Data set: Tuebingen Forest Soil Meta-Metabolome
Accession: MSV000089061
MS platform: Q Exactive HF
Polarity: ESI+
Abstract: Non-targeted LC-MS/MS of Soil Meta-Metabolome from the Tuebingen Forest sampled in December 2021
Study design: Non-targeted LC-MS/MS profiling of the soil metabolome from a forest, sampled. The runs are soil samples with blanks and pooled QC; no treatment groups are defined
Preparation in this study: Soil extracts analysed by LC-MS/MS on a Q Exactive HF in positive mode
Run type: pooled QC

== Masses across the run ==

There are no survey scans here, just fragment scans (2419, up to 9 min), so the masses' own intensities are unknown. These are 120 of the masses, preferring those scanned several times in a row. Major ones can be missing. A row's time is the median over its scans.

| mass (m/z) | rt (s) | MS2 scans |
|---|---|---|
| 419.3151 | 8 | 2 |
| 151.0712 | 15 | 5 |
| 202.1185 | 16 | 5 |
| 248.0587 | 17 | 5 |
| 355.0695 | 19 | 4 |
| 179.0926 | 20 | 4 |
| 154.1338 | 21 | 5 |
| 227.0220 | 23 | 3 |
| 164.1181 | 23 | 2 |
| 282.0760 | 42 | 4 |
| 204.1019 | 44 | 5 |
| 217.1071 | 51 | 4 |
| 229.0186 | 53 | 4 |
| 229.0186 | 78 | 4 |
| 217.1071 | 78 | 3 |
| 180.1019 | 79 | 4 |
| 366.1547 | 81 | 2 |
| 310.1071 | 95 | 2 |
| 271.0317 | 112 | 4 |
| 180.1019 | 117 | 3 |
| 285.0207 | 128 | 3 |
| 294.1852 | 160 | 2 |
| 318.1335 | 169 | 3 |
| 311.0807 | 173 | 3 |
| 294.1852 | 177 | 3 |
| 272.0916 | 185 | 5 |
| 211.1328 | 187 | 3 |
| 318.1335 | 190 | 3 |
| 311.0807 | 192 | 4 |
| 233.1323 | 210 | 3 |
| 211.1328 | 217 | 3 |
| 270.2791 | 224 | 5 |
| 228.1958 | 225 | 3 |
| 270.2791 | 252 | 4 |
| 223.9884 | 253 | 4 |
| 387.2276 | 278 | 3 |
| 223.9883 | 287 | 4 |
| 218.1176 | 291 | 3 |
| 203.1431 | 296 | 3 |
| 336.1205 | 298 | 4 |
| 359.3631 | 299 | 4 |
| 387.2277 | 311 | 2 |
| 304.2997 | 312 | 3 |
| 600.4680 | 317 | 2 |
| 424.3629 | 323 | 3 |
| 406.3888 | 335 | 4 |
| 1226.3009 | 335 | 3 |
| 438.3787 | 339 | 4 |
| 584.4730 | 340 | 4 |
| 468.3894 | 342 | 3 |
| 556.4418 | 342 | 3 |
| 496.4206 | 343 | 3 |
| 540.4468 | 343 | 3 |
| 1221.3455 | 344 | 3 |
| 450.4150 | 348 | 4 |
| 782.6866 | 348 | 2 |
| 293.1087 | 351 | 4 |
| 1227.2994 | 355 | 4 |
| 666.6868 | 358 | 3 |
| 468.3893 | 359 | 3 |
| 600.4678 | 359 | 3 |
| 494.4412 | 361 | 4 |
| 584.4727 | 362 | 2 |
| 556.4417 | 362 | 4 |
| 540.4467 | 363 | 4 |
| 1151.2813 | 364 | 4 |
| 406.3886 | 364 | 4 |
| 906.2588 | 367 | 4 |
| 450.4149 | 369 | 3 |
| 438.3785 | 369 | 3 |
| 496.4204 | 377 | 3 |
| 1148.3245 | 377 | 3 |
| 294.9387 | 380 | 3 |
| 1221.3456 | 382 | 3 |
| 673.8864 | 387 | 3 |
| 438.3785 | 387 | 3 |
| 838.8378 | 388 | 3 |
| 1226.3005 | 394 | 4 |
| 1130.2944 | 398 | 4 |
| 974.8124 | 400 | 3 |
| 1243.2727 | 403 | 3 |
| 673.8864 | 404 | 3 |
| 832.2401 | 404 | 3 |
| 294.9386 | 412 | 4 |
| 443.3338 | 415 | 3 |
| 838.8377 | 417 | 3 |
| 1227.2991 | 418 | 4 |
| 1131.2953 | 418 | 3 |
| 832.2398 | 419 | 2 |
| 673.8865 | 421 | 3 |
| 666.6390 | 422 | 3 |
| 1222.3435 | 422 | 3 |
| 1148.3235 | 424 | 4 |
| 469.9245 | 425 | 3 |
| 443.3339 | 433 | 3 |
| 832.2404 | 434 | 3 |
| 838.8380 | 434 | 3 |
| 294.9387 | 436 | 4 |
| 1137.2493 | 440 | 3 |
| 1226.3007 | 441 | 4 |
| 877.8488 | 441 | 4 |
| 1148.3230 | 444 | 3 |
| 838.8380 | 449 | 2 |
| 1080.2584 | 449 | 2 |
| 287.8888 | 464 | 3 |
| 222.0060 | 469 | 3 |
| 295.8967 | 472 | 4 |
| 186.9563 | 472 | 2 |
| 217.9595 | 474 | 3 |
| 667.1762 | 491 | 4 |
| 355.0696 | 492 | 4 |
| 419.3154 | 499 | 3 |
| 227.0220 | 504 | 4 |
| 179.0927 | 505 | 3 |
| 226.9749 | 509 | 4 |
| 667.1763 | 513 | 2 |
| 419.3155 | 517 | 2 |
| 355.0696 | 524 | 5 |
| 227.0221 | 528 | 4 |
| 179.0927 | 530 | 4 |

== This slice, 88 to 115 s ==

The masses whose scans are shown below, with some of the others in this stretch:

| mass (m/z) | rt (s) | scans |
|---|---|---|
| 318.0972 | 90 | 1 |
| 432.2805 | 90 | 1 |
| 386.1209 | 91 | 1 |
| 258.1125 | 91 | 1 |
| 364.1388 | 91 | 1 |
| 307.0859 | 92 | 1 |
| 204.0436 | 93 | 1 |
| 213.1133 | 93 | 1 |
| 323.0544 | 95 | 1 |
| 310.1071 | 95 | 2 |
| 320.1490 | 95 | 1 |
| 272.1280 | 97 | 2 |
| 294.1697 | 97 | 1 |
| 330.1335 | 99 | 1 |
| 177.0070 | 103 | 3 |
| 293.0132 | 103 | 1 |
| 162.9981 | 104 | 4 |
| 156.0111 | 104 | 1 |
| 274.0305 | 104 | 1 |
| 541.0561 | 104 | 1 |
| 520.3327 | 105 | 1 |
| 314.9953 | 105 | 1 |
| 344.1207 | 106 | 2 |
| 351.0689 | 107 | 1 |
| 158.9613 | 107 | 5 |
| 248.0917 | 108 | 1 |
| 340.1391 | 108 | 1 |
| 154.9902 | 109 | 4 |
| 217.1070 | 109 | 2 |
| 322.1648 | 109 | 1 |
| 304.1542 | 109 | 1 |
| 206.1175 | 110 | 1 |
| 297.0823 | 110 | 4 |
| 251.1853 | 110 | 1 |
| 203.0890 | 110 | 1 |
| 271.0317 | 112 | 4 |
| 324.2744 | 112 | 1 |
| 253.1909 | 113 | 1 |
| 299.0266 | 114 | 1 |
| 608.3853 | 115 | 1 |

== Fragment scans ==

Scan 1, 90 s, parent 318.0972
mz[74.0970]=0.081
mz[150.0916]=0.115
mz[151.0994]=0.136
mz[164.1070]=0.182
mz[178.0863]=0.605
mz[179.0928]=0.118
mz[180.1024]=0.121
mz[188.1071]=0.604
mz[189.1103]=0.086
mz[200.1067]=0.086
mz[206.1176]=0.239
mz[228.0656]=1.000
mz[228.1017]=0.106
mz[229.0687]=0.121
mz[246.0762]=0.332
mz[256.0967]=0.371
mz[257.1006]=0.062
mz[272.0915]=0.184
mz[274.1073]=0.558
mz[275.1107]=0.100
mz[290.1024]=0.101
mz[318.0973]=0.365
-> The ion is C16H16NO6+. Estimated probability 0.98.
Peak formulas, by exact mass:
- 150.0916 = C9H12NO+ loss of C7H4O5
- 178.0863 = C10H12NO2+ loss of C6H4O4
- 188.1071 = C12H14NO+ loss of C4H2O5
- 200.1067 = C13H14NO+ loss of C3H2O5
- 228.0656 = C13H10NO3+ loss of C3H6O3
- 228.1017 = C14H14NO2+ loss of C2H2O4
- 246.0762 = C13H12NO4+ loss of C3H4O2
- 256.0967 = C15H14NO3+ loss of CH2O3
- 272.0915 = C15H14NO4+ loss of CH2O2
- 274.1073 = C15H16NO4+ loss of CO2
- 290.1024 = C15H16NO5+ loss of CO
- 318.0973 = precursor

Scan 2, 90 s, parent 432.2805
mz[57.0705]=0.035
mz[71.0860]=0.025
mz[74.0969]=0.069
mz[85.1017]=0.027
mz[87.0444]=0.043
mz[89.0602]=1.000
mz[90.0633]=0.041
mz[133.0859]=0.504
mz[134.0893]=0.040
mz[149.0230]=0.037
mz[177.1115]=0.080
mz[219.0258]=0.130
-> [M+NH4]+ of C18H38O10, probably Nonaethylene glycol, OCCOCCOCCOCCOCCOCCOCCOCCOCCO. Estimated probability 0.85. Likely class: Organooxygen compounds.
Peak formulas, by exact mass:
- 87.0444 = C4H7O2+
- 89.0602 = C4H9O2+ (piece *CCOCCO)
- 133.0859 = C6H13O3+ (piece *CCOCCOCCO)
Chance of each structure for C18H38O10 [M+NH4]+:
- Nonaethylene glycol, OCCOCCOCCOCCOCCOCCOCCOCCOCCO 85%
- not listed 15%

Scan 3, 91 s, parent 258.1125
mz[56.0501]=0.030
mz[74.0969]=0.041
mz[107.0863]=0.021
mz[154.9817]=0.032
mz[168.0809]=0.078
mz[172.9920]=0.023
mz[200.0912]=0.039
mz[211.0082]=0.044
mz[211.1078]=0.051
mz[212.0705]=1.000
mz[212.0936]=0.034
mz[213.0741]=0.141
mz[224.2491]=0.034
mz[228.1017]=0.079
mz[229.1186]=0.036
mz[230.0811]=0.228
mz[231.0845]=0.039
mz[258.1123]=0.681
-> C15H16NO3+; most likely C15H15NO3 as [M+H]+. No structure assigned. Estimated probability 0.94.
Peak formulas, by exact mass:
- 168.0809 = C12H10N+ loss of C3H6O3
- 212.0705 = C13H10NO2+ loss of C2H6O
- 228.1017 = C14H14NO2+ loss of CH2O
- 230.0811 = C13H12NO3+ loss of C2H4
- 258.1123 = precursor
Chance of each structure for C15H15NO3 [M+H]+:
- ethyl 6-methyl-4-oxo-2-phenyl-1H-pyridine-3-carboxylate, CCOC(=O)c1c(-c2ccccc2)[nH]c(C)cc1=O 8%
- CCOC(=O)c1c[nH]c(Cc2ccccc2)cc1=O (in silico) 3%
- not listed 89%

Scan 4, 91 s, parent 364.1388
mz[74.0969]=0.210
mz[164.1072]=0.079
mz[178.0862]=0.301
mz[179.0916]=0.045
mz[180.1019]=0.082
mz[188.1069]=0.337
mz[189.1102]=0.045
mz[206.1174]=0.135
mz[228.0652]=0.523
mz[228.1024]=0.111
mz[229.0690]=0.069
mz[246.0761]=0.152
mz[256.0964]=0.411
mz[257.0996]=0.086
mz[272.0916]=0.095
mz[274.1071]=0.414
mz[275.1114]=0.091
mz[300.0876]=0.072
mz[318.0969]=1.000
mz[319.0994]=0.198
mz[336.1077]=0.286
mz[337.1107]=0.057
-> C18H22NO7+; most likely C18H21NO7 as [M+H]+. No structure assigned. Estimated probability 0.93.
Peak formulas, by exact mass:
- 74.0969 = C4H12N+
- 164.1072 = C10H14NO+
- 178.0862 = C10H12NO2+ loss of C8H10O5
- 180.1019 = C10H14NO2+ loss of C8H8O5
- 188.1069 = C12H14NO+ loss of C6H8O6
- 206.1174 = C12H16NO2+ loss of C6H6O5
- 228.0652 = C13H10NO3+ loss of C5H12O4
- 228.1024 = C14H14NO2+ loss of C4H8O5
- 246.0761 = C13H12NO4+ loss of C5H10O3
- 272.0916 = C15H14NO4+ loss of C3H8O3
- 274.1071 = C15H16NO4+ loss of C3H6O3
- 300.0876 = C16H14NO5+

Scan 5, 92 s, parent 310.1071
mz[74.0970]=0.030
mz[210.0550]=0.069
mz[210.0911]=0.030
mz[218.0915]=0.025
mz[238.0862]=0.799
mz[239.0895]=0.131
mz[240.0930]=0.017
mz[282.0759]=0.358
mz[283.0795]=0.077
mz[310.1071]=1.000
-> Ion formula probably C18H16NO4+. Estimated probability 0.58.
Peak formulas, by exact mass:
- 210.0550 = C13H8NO2+ loss of C5H8O2
- 238.0862 = C15H12NO2+ loss of C3H4O2
- 282.0759 = C16H12NO4+ loss of C2H4
- 310.1071 = precursor

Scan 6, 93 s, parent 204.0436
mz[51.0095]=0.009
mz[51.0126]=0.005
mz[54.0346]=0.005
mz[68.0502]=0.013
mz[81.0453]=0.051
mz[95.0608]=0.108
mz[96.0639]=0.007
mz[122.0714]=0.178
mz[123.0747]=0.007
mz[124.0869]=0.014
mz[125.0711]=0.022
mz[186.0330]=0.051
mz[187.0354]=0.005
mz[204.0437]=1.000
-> The ion is C6H10N3O3S+. Estimated probability 0.99.
Peak formulas, by exact mass:
- 68.0502 = C4H6N+ loss of C2H4N2O3S
- 81.0453 = C4H5N2+ loss of C2H5NO3S
- 95.0608 = C5H7N2+ loss of CH3NO3S
- 122.0714 = C6H8N3+ loss of H2O3S
- 124.0869 = C6H10N3+ loss of SO3
- 125.0711 = C6H9N2O+ loss of HNO2S
- 186.0330 = C6H8N3O2S+ loss of H2O
- 204.0437 = precursor

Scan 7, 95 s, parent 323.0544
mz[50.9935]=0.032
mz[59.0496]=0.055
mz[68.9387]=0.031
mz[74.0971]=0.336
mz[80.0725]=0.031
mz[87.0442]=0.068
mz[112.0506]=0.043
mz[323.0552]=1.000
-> By mass alone: 112.0506 C4H6N3O+, 87.0442 C4H7O2+, 59.0496 C3H7O+. Formula: undetermined. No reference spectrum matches.

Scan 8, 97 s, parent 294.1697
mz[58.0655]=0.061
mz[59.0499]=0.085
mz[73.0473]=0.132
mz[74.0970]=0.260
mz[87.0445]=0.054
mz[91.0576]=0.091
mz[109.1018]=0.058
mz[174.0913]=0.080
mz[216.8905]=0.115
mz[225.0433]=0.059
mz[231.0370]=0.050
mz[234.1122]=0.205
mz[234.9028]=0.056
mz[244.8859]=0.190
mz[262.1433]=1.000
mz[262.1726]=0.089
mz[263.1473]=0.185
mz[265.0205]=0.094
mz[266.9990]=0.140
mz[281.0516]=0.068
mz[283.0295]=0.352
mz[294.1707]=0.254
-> Ion formula probably C16H24NO4+.

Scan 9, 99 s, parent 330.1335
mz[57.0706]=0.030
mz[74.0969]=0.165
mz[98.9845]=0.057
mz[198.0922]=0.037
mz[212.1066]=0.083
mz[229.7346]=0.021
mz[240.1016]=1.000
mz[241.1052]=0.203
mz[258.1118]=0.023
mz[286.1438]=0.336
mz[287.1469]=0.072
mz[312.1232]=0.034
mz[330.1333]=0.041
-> C18H20NO5+; most likely C18H19NO5 as [M+H]+. No structure assigned. Estimated probability 0.72.
Peak formulas, by exact mass:
- 74.0969 = C4H12N+
- 212.1066 = C14H14NO+ loss of C4H6O4
- 240.1016 = C15H14NO2+ loss of C3H6O3
- 286.1438 = C17H20NO3+ loss of CO2
- 330.1333 = precursor

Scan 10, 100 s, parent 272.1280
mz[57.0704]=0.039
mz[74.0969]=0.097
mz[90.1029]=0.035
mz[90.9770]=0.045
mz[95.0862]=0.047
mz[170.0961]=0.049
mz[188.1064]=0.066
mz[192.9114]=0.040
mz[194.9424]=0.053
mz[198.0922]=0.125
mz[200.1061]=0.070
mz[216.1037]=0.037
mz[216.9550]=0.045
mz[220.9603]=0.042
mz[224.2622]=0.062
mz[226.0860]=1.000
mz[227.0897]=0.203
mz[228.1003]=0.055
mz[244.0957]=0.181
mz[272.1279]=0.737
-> The ion is C16H18NO3+. Estimated probability 1.00.
Peak formulas, by exact mass:
- 74.0969 = C4H12N+ loss of C12H6O3
- 95.0862 = C7H11+ loss of C9H7NO3
- 170.0961 = C12H12N+ loss of C4H6O3
- 198.0922 = C13H12NO+ loss of C3H6O2
- 226.0860 = C14H12NO2+ loss of C2H6O
- 272.1279 = precursor

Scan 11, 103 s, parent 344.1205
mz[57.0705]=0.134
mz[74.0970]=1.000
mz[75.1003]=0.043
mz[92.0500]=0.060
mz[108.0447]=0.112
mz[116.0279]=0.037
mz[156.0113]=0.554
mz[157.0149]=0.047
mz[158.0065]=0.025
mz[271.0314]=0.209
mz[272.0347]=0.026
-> By mass alone: 108.0447 C6H6NO+, 92.0500 C6H6N+, 74.0970 C4H12N+. Formula: undetermined. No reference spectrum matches.

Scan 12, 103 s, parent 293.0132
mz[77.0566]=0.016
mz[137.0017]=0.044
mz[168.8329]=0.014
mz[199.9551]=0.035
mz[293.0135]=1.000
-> The ion is C9H10N4NaO2S2+. Another ion of the same compound would help confirm this.

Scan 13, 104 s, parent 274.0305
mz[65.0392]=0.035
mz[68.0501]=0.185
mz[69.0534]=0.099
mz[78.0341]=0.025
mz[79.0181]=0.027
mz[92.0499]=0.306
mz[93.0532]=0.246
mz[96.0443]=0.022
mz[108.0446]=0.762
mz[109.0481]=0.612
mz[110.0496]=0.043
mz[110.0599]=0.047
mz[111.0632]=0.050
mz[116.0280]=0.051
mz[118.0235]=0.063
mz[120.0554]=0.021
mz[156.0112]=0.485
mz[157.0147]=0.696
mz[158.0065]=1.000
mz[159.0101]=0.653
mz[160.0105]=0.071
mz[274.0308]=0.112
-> By mass alone: 108.0446 C6H6NO+, 68.0501 C4H6N+. Formula: undetermined. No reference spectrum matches.

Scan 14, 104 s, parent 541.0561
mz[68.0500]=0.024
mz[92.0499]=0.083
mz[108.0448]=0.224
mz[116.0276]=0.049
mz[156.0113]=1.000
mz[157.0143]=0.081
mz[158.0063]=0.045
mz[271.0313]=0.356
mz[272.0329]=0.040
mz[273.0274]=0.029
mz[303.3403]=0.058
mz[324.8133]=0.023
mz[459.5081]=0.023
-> By mass alone: 108.0448 C6H6NO+, 92.0499 C6H6N+. Formula: undetermined. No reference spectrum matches.

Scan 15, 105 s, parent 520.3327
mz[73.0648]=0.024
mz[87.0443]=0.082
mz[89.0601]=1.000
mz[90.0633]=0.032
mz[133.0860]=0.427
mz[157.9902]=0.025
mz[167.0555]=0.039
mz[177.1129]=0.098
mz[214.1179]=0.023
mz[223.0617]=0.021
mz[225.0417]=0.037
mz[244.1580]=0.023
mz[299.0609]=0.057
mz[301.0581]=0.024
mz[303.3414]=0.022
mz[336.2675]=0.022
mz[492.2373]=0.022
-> C22H46O12, [M+NH4]+: undecaethylene glycol or an isomer (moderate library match). OCCOCCOCCOCCOCCOCCOCCOCCOCCOCCOCCO.
Peak formulas, by exact mass:
- 73.0648 = C4H9O+
- 87.0443 = C4H7O2+
- 89.0601 = C4H9O2+
- 133.0860 = C6H13O3+
- 177.1129 = C8H17O4+

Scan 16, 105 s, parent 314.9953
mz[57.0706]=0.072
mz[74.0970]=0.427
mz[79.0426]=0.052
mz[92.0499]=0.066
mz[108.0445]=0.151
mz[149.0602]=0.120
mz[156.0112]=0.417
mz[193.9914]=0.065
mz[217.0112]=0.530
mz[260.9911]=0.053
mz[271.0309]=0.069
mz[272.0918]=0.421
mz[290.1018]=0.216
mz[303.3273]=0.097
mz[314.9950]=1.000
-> By mass alone: 108.0445 C6H6NO+, 92.0499 C6H6N+, 74.0970 C4H12N+. Formula: undetermined. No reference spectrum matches.

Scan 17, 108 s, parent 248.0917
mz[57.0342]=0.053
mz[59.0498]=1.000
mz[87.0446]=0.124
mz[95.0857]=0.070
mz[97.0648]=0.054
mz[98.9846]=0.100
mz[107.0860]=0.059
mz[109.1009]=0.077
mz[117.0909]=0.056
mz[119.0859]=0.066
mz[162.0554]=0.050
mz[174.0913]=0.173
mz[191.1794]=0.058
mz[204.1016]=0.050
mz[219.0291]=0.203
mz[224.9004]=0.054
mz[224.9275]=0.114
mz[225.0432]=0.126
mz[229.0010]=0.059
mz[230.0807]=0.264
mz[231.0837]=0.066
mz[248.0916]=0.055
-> C13H14NO4+; most likely C13H13NO4 as [M+H]+. No structure assigned. Estimated probability 0.72.
Peak formulas, by exact mass:
- 57.0342 = C3H5O+ loss of C10H9NO3
- 59.0498 = C3H7O+ loss of C10H7NO3
- 87.0446 = C4H7O2+ loss of C9H7NO2
- 95.0857 = C7H11+ loss of C6H3NO4
- 97.0648 = C6H9O+ loss of C7H5NO3
- 107.0860 = C8H11+ loss of C5H3NO4
- 119.0859 = C9H11+ loss of C4H3NO4
- 162.0554 = C9H8NO2+ loss of C4H6O2
- 174.0913 = C11H12NO+ loss of C2H2O3
- 204.1016 = C12H14NO2+ loss of CO2
- 248.0916 = precursor

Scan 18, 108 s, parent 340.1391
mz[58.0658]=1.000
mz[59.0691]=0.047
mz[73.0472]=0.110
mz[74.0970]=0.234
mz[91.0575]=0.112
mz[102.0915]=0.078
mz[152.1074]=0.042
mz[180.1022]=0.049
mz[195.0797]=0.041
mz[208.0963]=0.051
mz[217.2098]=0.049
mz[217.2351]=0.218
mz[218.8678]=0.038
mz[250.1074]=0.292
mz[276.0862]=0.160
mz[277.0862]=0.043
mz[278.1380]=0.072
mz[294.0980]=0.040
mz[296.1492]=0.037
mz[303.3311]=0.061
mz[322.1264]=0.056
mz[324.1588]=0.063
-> C16H22NO7+; most likely C16H21NO7 as [M+H]+. No structure assigned. Estimated probability 0.75.
Peak formulas, by exact mass:
- 58.0658 = C3H8N+
- 74.0970 = C4H12N+
- 102.0915 = C5H12NO+
- 152.1074 = C9H14NO+ loss of C7H8O6
- 180.1022 = C10H14NO2+ loss of C6H8O5
- 250.1074 = C13H16NO4+ loss of C3H6O3
- 294.0980 = C14H16NO6+ loss of C2H6O

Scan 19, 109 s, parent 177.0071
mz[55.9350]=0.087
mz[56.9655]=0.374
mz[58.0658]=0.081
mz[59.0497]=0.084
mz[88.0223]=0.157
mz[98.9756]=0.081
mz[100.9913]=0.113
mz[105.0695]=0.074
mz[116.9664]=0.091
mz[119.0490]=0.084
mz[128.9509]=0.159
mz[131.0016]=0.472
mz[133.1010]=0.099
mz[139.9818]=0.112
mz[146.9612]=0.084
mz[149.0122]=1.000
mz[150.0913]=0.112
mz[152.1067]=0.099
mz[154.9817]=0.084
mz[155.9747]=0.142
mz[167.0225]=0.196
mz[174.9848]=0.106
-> Reads as calcium adduct ion (CaC4H9O5+). This scan alone may not settle the call. Estimated probability 0.85.

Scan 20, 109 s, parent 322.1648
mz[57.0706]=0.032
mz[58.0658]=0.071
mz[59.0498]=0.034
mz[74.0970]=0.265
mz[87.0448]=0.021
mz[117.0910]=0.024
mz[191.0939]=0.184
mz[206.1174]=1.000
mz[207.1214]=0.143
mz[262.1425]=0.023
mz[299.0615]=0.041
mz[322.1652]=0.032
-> Ion formula probably C17H24NO5+. Estimated probability 0.68.
Peak formulas, by exact mass:
- 58.0658 = C3H8N+
- 74.0970 = C4H12N+
- 191.0939 = C11H13NO2+•
- 206.1174 = C12H16NO2+ loss of C5H8O3
- 322.1652 = precursor

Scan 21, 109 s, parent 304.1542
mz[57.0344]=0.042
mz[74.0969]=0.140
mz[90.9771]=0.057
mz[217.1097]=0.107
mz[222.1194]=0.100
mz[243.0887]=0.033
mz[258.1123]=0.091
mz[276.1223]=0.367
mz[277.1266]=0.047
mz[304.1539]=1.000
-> The ion is C17H22NO4+.

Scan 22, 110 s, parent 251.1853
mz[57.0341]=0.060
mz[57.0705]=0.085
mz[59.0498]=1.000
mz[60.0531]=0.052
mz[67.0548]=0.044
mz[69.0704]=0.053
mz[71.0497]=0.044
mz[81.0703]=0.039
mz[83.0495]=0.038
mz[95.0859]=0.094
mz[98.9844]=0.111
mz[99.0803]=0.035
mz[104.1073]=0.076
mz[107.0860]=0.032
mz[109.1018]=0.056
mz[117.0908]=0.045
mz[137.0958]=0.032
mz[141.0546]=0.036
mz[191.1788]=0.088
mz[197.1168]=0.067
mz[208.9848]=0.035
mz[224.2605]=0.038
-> C12H27O5+; most likely C12H26O5 as [M+H]+. No structure assigned. Estimated probability 0.98.
Peak formulas, by exact mass:
- 57.0341 = C3H5O+
- 57.0705 = C4H9+ loss of C8H18O5
- 59.0498 = C3H7O+ loss of C9H20O4
- 67.0548 = C5H7+
- 69.0704 = C5H9+
- 71.0497 = C4H7O+
- 95.0859 = C7H11+
- 109.1018 = C8H13+
- 117.0908 = C6H13O2+ loss of C6H14O3
Chance of each structure for C12H26O5 [M+H]+:
- Tetrapropylene glycol, CC(O)COC(C)COC(C)COC(C)CO 46%
- 3-[3-[3-(3-hydroxypropoxy)propoxy]propoxy]propan-1-ol, OCCCOCCCOCCCOCCCO 9%
- CC(O)COC(C)COCC(C)OCC(C)O 7%
- not listed 38%

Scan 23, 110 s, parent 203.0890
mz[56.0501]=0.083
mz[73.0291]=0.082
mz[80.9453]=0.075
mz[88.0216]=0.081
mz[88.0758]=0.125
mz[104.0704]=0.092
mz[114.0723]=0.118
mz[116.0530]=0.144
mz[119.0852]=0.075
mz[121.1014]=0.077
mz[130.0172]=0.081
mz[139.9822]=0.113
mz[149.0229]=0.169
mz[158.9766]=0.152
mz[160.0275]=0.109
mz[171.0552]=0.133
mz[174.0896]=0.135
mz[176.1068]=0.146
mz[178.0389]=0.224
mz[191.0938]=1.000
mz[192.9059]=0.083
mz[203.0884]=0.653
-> Formula: undetermined. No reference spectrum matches.

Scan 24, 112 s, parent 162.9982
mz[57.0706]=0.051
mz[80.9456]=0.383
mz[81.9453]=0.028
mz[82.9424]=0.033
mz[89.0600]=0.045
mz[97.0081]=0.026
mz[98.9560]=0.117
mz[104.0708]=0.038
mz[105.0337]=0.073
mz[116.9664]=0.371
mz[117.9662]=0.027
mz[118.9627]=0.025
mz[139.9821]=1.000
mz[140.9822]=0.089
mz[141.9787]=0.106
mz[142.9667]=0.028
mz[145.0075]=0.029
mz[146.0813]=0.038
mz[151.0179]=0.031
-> Likely inorganic or metal-containing ion. Estimated probability 0.80.

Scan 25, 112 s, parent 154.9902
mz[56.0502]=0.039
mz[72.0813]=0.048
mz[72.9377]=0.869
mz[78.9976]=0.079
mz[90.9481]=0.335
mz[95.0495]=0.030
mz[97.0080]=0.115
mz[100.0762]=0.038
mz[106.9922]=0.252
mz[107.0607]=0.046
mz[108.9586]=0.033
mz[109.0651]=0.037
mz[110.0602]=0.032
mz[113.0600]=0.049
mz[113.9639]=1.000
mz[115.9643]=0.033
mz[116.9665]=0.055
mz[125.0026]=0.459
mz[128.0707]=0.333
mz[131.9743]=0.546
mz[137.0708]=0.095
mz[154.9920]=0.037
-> Reads as iron adduct ion (FeC4H7N2O+). Estimated probability 0.90.

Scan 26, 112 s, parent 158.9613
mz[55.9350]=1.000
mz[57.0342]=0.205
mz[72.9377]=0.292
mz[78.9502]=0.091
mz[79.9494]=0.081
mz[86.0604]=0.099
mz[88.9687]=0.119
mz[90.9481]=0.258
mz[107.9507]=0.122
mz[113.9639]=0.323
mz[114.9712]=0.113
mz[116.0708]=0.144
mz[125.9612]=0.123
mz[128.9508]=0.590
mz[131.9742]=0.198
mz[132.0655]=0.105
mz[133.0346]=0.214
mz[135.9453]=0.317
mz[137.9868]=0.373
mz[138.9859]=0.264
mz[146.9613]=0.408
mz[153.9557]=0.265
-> Likely salt cluster ion. Estimated probability 0.80.

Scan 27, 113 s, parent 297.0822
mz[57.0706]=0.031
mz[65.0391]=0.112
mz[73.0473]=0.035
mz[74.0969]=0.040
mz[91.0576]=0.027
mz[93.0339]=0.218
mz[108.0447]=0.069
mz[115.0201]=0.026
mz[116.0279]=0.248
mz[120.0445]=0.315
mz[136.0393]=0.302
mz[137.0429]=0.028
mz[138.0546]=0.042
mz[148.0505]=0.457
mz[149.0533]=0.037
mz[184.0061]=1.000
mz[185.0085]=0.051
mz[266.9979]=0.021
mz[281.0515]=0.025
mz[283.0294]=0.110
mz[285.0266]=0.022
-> By mass alone: 148.0505 C7H6N3O+, 136.0393 C7H6NO2+, 108.0447 C6H6NO+, 93.0339 C6H5O+, 65.0391 C5H5+. Formula: undetermined. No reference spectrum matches.

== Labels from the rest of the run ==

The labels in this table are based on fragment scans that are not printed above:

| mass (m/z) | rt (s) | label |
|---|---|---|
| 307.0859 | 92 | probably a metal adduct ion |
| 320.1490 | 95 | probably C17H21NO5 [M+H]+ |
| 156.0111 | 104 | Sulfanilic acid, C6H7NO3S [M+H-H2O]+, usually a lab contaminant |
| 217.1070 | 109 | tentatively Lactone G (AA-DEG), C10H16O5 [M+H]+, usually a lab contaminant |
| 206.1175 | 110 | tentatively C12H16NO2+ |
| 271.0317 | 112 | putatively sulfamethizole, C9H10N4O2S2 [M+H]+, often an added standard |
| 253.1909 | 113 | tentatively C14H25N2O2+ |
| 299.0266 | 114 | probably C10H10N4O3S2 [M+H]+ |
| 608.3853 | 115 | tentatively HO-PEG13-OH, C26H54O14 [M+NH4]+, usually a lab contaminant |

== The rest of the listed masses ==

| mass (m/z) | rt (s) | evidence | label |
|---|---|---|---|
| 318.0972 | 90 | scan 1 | C16H16NO6+ |
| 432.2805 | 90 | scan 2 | likely Nonaethylene glycol, C18H38O10 [M+NH4]+, usually a lab contaminant |
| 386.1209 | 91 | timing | probably [M+Na]+ of the molecule that gives 364.1388 (C18H21NO7) |
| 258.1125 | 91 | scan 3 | probably C15H15NO3 [M+H]+ |
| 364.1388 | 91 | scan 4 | probably C18H21NO7 [M+H]+ |
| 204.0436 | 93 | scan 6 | C6H10N3O3S+ |
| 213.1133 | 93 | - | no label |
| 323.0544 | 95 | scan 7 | no label |
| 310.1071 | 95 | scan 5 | tentatively C18H16NO4+ |
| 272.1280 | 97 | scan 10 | C16H18NO3+ |
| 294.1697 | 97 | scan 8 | tentatively C16H24NO4+ |
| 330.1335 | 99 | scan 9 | probably C18H19NO5 [M+H]+ |
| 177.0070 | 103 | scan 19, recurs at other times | probably a calcium adduct ion (perhaps background, or a peak's tail) |
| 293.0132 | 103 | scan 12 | probably C9H10N4NaO2S2+ |
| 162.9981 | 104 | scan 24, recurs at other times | probably an inorganic or metal-containing ion (perhaps background, or a peak's tail) |
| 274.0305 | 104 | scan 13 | no label |
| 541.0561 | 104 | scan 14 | no label |
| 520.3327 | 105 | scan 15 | tentatively undecaethylene glycol or an isomer, C22H46O12 [M+NH4]+, usually a lab contaminant |
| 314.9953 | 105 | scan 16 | no label |
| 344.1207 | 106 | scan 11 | no label |
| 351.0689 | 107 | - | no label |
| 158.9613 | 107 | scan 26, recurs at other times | probably a salt cluster ion (perhaps background, or a peak's tail) |
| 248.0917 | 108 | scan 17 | probably C13H13NO4 [M+H]+ |
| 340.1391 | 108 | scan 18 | probably C16H21NO7 [M+H]+ |
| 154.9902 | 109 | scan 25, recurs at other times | probably an iron adduct ion (perhaps background, or a peak's tail) |
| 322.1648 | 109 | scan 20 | tentatively C17H24NO5+ |
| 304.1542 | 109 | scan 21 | probably C17H22NO4+ |
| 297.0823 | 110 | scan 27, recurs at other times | no label (perhaps background, or a peak's tail) |
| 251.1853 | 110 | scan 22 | probably C12H26O5 [M+H]+ |
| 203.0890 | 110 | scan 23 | no label |
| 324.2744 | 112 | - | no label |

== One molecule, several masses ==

- At 91 s, 2 masses probably come from one molecule, C18H21NO7: 364.1388 [M+H]+ and 386.1209 [M+Na]+.